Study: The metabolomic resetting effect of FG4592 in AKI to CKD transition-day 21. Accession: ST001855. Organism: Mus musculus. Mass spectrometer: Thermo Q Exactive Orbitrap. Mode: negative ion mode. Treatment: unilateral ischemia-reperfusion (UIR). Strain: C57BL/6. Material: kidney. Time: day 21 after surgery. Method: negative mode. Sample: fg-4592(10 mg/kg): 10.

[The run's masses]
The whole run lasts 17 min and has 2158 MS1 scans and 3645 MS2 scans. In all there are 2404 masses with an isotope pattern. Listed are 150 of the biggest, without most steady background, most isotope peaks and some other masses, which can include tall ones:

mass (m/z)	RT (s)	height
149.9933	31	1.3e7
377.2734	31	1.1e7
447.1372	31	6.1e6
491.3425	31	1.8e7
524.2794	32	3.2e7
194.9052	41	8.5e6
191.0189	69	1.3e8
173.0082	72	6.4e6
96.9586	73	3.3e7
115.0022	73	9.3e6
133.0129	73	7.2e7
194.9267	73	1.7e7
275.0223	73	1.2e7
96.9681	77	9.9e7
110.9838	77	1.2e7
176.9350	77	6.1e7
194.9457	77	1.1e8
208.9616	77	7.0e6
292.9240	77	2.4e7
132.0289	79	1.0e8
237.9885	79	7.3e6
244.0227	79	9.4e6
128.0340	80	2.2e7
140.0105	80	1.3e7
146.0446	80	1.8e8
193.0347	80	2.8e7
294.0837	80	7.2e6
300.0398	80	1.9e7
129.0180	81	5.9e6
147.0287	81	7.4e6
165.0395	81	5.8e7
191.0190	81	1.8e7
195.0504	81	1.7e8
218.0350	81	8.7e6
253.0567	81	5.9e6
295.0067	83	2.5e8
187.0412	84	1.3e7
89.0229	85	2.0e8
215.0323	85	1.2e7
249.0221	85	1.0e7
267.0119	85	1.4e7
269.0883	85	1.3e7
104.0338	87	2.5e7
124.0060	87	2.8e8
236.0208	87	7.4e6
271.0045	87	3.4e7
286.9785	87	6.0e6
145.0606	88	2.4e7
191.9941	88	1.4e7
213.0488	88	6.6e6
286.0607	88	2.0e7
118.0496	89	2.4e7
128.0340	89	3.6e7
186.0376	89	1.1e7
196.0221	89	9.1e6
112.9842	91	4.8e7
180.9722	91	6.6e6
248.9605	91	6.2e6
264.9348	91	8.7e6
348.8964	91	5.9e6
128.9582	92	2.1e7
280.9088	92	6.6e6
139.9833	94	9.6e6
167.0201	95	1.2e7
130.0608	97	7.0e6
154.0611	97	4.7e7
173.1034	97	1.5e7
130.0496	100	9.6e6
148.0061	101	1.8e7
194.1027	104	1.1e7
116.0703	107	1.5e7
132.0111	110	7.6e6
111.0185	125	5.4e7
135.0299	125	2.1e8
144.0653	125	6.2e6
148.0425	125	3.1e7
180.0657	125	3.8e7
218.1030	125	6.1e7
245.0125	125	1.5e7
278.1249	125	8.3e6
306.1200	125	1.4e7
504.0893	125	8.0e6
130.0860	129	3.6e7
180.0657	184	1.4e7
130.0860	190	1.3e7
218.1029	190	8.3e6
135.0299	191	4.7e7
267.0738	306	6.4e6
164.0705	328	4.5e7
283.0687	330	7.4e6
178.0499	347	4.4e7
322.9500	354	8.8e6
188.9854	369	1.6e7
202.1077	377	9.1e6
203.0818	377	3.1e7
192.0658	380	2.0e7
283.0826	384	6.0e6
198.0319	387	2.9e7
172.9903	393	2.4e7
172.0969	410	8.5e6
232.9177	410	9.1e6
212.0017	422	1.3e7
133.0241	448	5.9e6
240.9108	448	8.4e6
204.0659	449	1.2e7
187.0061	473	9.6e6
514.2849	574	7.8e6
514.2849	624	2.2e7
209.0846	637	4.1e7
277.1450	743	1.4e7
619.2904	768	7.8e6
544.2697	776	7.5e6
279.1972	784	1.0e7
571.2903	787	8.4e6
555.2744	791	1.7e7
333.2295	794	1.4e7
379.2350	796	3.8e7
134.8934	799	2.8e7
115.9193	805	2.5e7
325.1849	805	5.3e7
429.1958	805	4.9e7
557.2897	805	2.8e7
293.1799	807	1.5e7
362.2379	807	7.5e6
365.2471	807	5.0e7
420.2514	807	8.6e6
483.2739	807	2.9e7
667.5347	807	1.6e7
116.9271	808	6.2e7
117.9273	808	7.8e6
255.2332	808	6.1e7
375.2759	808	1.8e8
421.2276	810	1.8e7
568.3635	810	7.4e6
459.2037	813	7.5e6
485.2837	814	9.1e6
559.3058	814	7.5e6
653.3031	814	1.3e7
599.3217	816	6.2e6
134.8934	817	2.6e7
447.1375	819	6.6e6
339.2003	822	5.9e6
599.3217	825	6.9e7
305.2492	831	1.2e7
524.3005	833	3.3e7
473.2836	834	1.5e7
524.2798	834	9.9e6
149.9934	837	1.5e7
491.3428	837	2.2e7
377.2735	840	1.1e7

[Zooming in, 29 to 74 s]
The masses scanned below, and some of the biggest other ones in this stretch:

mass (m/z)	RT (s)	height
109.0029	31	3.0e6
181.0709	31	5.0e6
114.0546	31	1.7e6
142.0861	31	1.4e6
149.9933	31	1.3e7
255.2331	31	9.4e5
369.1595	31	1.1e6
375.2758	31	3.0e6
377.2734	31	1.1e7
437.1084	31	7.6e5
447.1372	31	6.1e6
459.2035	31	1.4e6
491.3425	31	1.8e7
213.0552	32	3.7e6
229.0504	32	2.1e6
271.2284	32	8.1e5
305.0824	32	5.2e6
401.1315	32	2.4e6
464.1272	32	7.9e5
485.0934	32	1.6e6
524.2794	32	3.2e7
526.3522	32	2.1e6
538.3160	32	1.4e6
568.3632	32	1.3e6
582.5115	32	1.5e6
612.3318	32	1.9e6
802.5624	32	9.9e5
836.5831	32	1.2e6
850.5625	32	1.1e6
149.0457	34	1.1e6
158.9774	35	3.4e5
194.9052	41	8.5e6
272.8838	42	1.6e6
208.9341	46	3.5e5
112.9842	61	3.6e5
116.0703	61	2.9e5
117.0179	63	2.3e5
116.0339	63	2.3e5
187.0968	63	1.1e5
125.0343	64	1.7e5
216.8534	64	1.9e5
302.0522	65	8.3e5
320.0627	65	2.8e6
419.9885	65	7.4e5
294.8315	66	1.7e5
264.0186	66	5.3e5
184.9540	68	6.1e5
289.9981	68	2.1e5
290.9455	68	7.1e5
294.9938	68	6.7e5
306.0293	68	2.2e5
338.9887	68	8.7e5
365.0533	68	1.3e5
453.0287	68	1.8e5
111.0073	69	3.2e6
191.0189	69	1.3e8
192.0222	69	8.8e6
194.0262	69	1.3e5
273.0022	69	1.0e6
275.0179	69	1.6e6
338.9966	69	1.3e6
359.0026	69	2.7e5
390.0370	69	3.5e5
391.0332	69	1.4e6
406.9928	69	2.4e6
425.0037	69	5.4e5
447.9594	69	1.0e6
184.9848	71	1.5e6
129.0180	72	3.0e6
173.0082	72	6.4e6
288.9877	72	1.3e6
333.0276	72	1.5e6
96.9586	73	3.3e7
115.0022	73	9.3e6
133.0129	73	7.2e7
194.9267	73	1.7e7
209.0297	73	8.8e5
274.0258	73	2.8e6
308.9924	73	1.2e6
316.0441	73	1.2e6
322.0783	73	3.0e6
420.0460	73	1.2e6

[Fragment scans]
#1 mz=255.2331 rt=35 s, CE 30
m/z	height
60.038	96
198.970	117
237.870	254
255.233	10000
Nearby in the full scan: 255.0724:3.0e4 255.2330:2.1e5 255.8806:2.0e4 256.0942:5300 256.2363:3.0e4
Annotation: Tentative composition C16H31O2-.

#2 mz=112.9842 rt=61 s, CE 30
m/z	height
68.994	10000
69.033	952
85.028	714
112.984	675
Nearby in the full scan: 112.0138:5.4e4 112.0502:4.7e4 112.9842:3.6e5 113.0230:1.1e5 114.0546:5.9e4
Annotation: Likely Trifluoroacetic acid, O=C(O)C(F)(F)F (C2HF3O2, [M-H]-). Class: Carboxylic acids and derivatives.
Annotated peaks: m/z 112.984 precursor; m/z 68.994 CF3- (CO2 lost)
Candidates for C2HF3O2 [M-H]-, with the chance of each: Trifluoroacetic acid, O=C(O)C(F)(F)F 0.81; none of these 0.19

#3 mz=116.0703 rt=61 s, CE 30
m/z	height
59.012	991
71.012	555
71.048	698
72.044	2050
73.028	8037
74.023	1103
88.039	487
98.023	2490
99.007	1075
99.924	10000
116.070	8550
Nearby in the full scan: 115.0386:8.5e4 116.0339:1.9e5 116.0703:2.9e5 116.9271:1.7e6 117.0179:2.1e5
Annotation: C5H10NO2-; most likely C5H11NO2 as [M-H]-. No structure assigned.

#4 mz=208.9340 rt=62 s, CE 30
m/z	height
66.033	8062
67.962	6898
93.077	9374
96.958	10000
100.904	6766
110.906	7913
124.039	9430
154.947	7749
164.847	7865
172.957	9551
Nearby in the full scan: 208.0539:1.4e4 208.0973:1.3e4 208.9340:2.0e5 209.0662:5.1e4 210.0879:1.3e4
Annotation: Likely inorganic or metal-containing ion.

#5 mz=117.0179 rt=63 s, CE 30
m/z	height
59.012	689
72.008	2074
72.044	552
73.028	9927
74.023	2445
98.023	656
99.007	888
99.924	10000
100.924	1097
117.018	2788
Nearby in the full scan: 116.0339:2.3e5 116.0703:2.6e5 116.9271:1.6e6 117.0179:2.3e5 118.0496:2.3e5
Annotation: C4H5O4-; most likely C4H6O4 as [M-H]-. No structure assigned. The spectrum may be mixed.

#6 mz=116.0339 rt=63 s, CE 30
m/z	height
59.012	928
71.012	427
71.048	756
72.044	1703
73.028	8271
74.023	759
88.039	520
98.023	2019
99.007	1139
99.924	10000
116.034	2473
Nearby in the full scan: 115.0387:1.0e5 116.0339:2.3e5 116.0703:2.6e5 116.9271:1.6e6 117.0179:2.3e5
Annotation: Ion formula C4H6NO3-; adduct and structure open. The spectrum may be mixed.
Annotated peaks: m/z 116.034 precursor; m/z 99.007 C4H3O3- (NH3 lost); m/z 98.023 C4H4NO2- (H2O lost); m/z 88.039 C3H6NO2- (CO lost); m/z 74.023 C2H4NO2- (C2H2O lost); m/z 73.028 C3H5O2- (HNCO lost); m/z 72.044 C3H6NO- (CO2 lost); m/z 71.012 C3H3O2- (CH3NO lost); m/z 59.012 C2H3O2- (C2H3NO lost)

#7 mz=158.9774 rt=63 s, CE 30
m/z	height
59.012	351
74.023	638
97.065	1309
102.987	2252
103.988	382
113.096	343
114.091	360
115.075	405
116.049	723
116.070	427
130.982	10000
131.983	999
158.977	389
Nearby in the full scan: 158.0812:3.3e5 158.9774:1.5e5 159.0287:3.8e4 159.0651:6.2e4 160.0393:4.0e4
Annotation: Mass differences fit CO to 130.982. No confident formula. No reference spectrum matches. The spectrum may be mixed.

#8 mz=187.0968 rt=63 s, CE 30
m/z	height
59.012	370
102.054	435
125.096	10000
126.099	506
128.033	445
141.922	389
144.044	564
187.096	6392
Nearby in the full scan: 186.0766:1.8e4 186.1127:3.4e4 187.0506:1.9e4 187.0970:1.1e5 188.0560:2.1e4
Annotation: [M-H]- of C9H16O4; best candidate, uncertain: Azelaic acid, O=C(O)CCCCCCCC(=O)O.
Annotated peaks: m/z 187.096 precursor; m/z 125.096 C8H13O- (CH2O3 lost)
Candidates for C9H16O4 [M-H]-, with the chance of each: Azelaic acid, O=C(O)CCCCCCCC(=O)O 0.53; 3-ethylheptanedioic acid, CCC(CCCC(=O)O)CC(=O)O 0.06; 3,4-dimethylheptanedioic acid, CC(CCC(=O)O)C(C)CC(=O)O 0.05; none of these 0.36

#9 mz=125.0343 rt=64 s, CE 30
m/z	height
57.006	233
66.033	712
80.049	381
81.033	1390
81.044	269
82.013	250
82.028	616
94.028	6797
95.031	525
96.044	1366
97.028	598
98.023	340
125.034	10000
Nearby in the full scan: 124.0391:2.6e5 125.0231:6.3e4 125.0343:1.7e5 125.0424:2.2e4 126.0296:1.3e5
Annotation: C5H5N2O2-; most likely C5H6N2O2 as [M-H]-. No structure assigned.

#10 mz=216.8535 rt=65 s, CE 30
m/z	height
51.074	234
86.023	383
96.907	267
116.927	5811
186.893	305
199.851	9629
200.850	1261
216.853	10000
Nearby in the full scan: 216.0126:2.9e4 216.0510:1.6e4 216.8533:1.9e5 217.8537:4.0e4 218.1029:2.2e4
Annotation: Likely inorganic or metal-containing ion.

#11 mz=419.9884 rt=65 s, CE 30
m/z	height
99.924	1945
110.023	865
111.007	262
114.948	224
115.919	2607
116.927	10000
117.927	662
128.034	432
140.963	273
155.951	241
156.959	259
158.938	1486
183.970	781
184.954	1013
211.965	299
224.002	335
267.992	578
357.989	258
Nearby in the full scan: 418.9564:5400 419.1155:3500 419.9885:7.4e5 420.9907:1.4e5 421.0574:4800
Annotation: Likely inorganic or metal-containing ion.

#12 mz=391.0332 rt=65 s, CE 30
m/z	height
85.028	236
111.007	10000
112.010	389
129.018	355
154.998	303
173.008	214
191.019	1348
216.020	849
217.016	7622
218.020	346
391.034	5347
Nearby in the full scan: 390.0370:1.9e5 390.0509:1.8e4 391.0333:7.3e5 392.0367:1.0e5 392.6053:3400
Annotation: Tentative formulas, best first: C15H11N4O7S- 0.33. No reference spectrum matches.

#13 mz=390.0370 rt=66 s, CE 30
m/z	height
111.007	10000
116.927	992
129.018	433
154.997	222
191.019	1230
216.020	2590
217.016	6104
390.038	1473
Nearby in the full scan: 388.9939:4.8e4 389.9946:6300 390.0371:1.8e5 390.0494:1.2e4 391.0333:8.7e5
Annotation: Tentative formulas, best first: C18H13ClNO7- 0.30. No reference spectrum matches.

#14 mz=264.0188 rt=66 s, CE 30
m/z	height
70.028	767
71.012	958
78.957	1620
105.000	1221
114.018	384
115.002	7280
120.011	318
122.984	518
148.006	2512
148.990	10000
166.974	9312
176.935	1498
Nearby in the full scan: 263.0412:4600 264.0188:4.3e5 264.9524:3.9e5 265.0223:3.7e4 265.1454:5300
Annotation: Fragments with one fitting formula: 115.002 C4H3O4-, 71.012 C3H3O2-, 70.028 C3H4NO-. Tentative formulas, best first: C8H12NO5P2- 0.22. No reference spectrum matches.

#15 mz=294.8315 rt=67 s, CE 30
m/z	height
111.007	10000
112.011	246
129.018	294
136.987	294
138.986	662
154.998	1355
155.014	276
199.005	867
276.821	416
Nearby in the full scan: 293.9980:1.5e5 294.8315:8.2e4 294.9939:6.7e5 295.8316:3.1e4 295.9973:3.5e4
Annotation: Likely inorganic or metal-containing ion. This scan alone may not settle the call. The spectrum may be mixed.

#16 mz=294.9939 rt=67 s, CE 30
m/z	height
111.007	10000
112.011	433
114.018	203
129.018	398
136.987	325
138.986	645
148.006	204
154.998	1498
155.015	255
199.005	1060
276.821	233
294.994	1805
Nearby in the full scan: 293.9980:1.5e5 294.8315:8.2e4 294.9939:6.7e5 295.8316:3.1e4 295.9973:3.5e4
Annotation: Tentative formulas, best first: C10H7N4O3S2- 0.10. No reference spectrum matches.

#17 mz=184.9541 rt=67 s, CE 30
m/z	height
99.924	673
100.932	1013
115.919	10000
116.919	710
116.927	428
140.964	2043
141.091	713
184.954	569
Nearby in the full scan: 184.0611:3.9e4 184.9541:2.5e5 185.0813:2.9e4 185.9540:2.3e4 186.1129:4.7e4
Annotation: Likely inorganic or metal-containing ion.

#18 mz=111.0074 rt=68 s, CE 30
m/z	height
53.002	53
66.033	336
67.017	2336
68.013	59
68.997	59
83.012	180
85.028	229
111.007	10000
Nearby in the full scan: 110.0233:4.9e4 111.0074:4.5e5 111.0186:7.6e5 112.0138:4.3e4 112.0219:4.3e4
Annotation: C5H3O3-; most likely C5H4O3 as [M-H]-. No structure assigned. This scan alone may not settle the call. The spectrum may be mixed.
Annotated peaks: m/z 111.007 precursor; m/z 83.012 C4H3O2- (CO lost); m/z 67.017 C4H3O- (CO2 lost)
Candidates for C5H4O3 [M-H]-, with the chance of each: Itaconic anhydride, C=C1CC(=O)OC1=O 0.09; 4-hydroxy-5-methylidenefuran-2-one, C=C1OC(=O)C=C1O 0.05; 5-hydroxyfuran-2-carbaldehyde, O=Cc1ccc(O)o1 0.05; 2-Furoic acid, O=C(O)c1ccco1 0.05; 3-Furoic acid, O=C(O)c1ccoc1 0.05; none of these 0.71

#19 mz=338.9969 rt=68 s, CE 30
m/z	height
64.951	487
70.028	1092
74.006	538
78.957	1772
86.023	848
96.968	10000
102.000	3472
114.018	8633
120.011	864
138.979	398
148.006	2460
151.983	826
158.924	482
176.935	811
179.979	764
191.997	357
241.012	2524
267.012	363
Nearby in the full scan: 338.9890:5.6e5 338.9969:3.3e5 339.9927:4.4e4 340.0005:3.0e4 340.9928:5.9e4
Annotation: Fragments with one fitting formula: 114.018 C4H4NO3-, 86.023 C3H4NO2-, 70.028 C3H4NO-. Tentative formulas, best first: C8H12N4O5PS2- 0.16. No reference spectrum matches. The spectrum may be mixed.

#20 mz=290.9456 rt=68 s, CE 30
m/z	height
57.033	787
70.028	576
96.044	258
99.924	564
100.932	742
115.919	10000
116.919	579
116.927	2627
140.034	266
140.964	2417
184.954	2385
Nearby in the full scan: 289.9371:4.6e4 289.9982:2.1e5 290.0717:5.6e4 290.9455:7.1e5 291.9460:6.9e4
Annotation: Likely inorganic or metal-containing ion.

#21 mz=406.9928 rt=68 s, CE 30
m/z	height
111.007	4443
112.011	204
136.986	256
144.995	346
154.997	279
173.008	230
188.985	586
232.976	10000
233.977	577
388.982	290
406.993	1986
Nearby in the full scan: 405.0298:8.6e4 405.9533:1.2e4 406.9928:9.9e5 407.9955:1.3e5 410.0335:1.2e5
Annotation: Tentative formulas, best first: C13H11O13S- 0.11. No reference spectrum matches.

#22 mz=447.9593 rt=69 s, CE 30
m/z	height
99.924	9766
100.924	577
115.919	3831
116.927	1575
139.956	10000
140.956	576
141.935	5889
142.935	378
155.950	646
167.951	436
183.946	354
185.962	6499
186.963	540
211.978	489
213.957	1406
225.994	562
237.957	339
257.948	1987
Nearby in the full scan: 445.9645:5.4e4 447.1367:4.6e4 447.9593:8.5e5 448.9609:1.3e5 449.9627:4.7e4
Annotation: Likely inorganic or metal-containing ion.

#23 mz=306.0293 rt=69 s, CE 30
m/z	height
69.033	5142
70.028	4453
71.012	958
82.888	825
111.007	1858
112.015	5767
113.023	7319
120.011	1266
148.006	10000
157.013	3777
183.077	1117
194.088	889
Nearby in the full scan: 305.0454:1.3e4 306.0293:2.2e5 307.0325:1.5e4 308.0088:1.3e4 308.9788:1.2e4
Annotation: Fragments with one fitting formula: 71.012 C3H3O2-, 70.028 C3H4NO-. Tentative formulas, best first: C10H12NO8S- 0.11. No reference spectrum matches.

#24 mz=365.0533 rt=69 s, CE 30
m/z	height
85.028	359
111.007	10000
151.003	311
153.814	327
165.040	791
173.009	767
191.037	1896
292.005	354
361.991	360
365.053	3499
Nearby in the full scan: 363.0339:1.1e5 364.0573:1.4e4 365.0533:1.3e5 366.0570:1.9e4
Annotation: Tentative formulas, best first: C13H17O10S- 0.60. Top candidate: [M-H]- of C13H18O10S. Under C13H17O10S-: peaks explained: 191.037 C7H11O4S-, 165.040 C5H9O6-, 111.007 C5H3O3-. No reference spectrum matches.

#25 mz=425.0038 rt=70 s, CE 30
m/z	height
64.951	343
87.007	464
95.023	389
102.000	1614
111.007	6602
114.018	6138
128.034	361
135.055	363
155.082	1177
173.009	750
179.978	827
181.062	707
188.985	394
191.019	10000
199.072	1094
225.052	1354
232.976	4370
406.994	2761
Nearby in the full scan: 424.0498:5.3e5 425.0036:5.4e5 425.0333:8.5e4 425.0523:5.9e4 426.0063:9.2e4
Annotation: Mass differences fit H2O to 406.994. Fragments with one fitting formula: 114.018 C4H4NO3-. No confident formula. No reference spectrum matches.

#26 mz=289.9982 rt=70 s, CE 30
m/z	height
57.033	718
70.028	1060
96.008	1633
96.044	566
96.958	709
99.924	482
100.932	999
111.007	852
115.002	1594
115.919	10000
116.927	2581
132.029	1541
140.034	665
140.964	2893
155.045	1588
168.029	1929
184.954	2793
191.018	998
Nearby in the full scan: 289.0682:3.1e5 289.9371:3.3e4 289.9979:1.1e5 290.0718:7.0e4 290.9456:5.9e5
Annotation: Fragments with one fitting formula: 115.002 C4H3O4-, 70.028 C3H4NO-, 57.033 C3H5O-. No confident formula. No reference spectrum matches.

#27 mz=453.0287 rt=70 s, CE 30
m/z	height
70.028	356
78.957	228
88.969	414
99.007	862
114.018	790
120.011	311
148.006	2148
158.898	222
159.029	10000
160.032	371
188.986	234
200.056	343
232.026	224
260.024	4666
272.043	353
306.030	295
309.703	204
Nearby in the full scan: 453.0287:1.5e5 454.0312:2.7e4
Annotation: Fragments with one fitting formula: 114.018 C4H4NO3-. Tentative formulas, best first: C12H14N4O13P- 0.27. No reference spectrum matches.

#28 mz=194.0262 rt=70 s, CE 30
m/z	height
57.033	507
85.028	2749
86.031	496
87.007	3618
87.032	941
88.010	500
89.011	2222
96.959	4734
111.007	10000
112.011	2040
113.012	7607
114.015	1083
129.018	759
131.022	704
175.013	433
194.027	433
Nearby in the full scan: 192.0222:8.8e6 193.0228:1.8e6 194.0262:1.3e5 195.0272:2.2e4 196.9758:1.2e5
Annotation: No confident formula. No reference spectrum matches.

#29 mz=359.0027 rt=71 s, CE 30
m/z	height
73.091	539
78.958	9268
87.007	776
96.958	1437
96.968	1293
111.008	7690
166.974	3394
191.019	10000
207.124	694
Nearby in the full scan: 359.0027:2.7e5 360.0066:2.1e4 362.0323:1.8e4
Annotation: Tentative composition C6H15O13P2-. The selected precursor is its M+2 isotope peak.

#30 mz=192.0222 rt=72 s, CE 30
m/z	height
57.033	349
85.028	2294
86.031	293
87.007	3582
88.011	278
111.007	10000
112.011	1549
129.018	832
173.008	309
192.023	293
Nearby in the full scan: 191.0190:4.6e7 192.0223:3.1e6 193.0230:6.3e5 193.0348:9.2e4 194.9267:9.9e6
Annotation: Likely Citric acid, O=C(O)CC(O)(CC(=O)O)C(=O)O (C6H8O7, [M-H]-). The selected precursor is its M+1 isotope peak.

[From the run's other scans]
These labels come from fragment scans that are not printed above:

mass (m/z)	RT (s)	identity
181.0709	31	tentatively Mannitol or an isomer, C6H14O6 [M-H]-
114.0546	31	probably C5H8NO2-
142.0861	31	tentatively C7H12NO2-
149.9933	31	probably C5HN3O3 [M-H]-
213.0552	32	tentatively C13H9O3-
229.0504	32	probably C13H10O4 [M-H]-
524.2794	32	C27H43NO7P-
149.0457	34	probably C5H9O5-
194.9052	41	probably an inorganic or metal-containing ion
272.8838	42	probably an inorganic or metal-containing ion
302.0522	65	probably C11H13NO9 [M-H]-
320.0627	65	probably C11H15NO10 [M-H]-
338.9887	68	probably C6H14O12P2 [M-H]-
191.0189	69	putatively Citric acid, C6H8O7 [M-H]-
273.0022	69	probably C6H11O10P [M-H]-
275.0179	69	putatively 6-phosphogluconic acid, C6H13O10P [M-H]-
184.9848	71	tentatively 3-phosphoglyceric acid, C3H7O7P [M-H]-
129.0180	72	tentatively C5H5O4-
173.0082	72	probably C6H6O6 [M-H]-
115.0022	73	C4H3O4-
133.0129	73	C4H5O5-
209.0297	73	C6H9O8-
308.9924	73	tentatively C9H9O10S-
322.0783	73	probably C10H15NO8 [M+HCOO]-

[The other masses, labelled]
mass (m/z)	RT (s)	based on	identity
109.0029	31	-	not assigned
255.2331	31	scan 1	tentatively C16H31O2-
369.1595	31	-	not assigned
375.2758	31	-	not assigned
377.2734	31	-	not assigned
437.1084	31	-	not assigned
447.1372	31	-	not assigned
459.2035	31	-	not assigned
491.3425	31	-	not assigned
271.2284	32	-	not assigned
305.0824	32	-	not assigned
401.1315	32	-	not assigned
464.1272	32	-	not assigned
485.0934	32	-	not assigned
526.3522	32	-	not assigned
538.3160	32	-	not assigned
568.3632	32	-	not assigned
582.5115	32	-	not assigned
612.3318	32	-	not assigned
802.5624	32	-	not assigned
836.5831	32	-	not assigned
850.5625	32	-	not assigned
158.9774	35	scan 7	not assigned
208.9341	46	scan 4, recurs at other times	probably an inorganic or metal-containing ion (perhaps background, or a peak's tail)
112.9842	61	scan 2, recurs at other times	likely Trifluoroacetic acid, C2HF3O2 [M-H]-, usually a lab contaminant (perhaps background, or a peak's tail)
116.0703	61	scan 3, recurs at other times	probably C5H11NO2 [M-H]- (perhaps background, or a peak's tail)
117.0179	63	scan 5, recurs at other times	probably C4H6O4 [M-H]- (the spectrum may be mixed) (perhaps background, or a peak's tail)
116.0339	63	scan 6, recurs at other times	C4H6NO3- (the spectrum may be mixed) (perhaps background, or a peak's tail)
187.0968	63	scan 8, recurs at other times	tentatively Azelaic acid, C9H16O4 [M-H]- (perhaps background, or a peak's tail)
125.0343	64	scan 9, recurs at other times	probably C5H6N2O2 [M-H]- (perhaps background, or a peak's tail)
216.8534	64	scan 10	probably an inorganic or metal-containing ion
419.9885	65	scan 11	probably an inorganic or metal-containing ion
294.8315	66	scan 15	probably an inorganic or metal-containing ion
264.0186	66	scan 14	not assigned
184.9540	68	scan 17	probably an inorganic or metal-containing ion
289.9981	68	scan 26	not assigned
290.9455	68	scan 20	probably an inorganic or metal-containing ion
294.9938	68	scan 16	not assigned
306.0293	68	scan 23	not assigned
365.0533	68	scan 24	not assigned
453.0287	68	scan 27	not assigned
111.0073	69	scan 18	probably C5H4O3 [M-H]- (the spectrum may be mixed)
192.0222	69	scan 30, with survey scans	probably an isotope peak of 191.0189
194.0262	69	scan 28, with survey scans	probably an isotope peak of 191.0189
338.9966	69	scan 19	not assigned
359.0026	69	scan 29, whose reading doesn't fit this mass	not assigned
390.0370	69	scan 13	not assigned
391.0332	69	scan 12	not assigned
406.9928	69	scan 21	not assigned
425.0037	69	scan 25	not assigned
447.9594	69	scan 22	probably an inorganic or metal-containing ion
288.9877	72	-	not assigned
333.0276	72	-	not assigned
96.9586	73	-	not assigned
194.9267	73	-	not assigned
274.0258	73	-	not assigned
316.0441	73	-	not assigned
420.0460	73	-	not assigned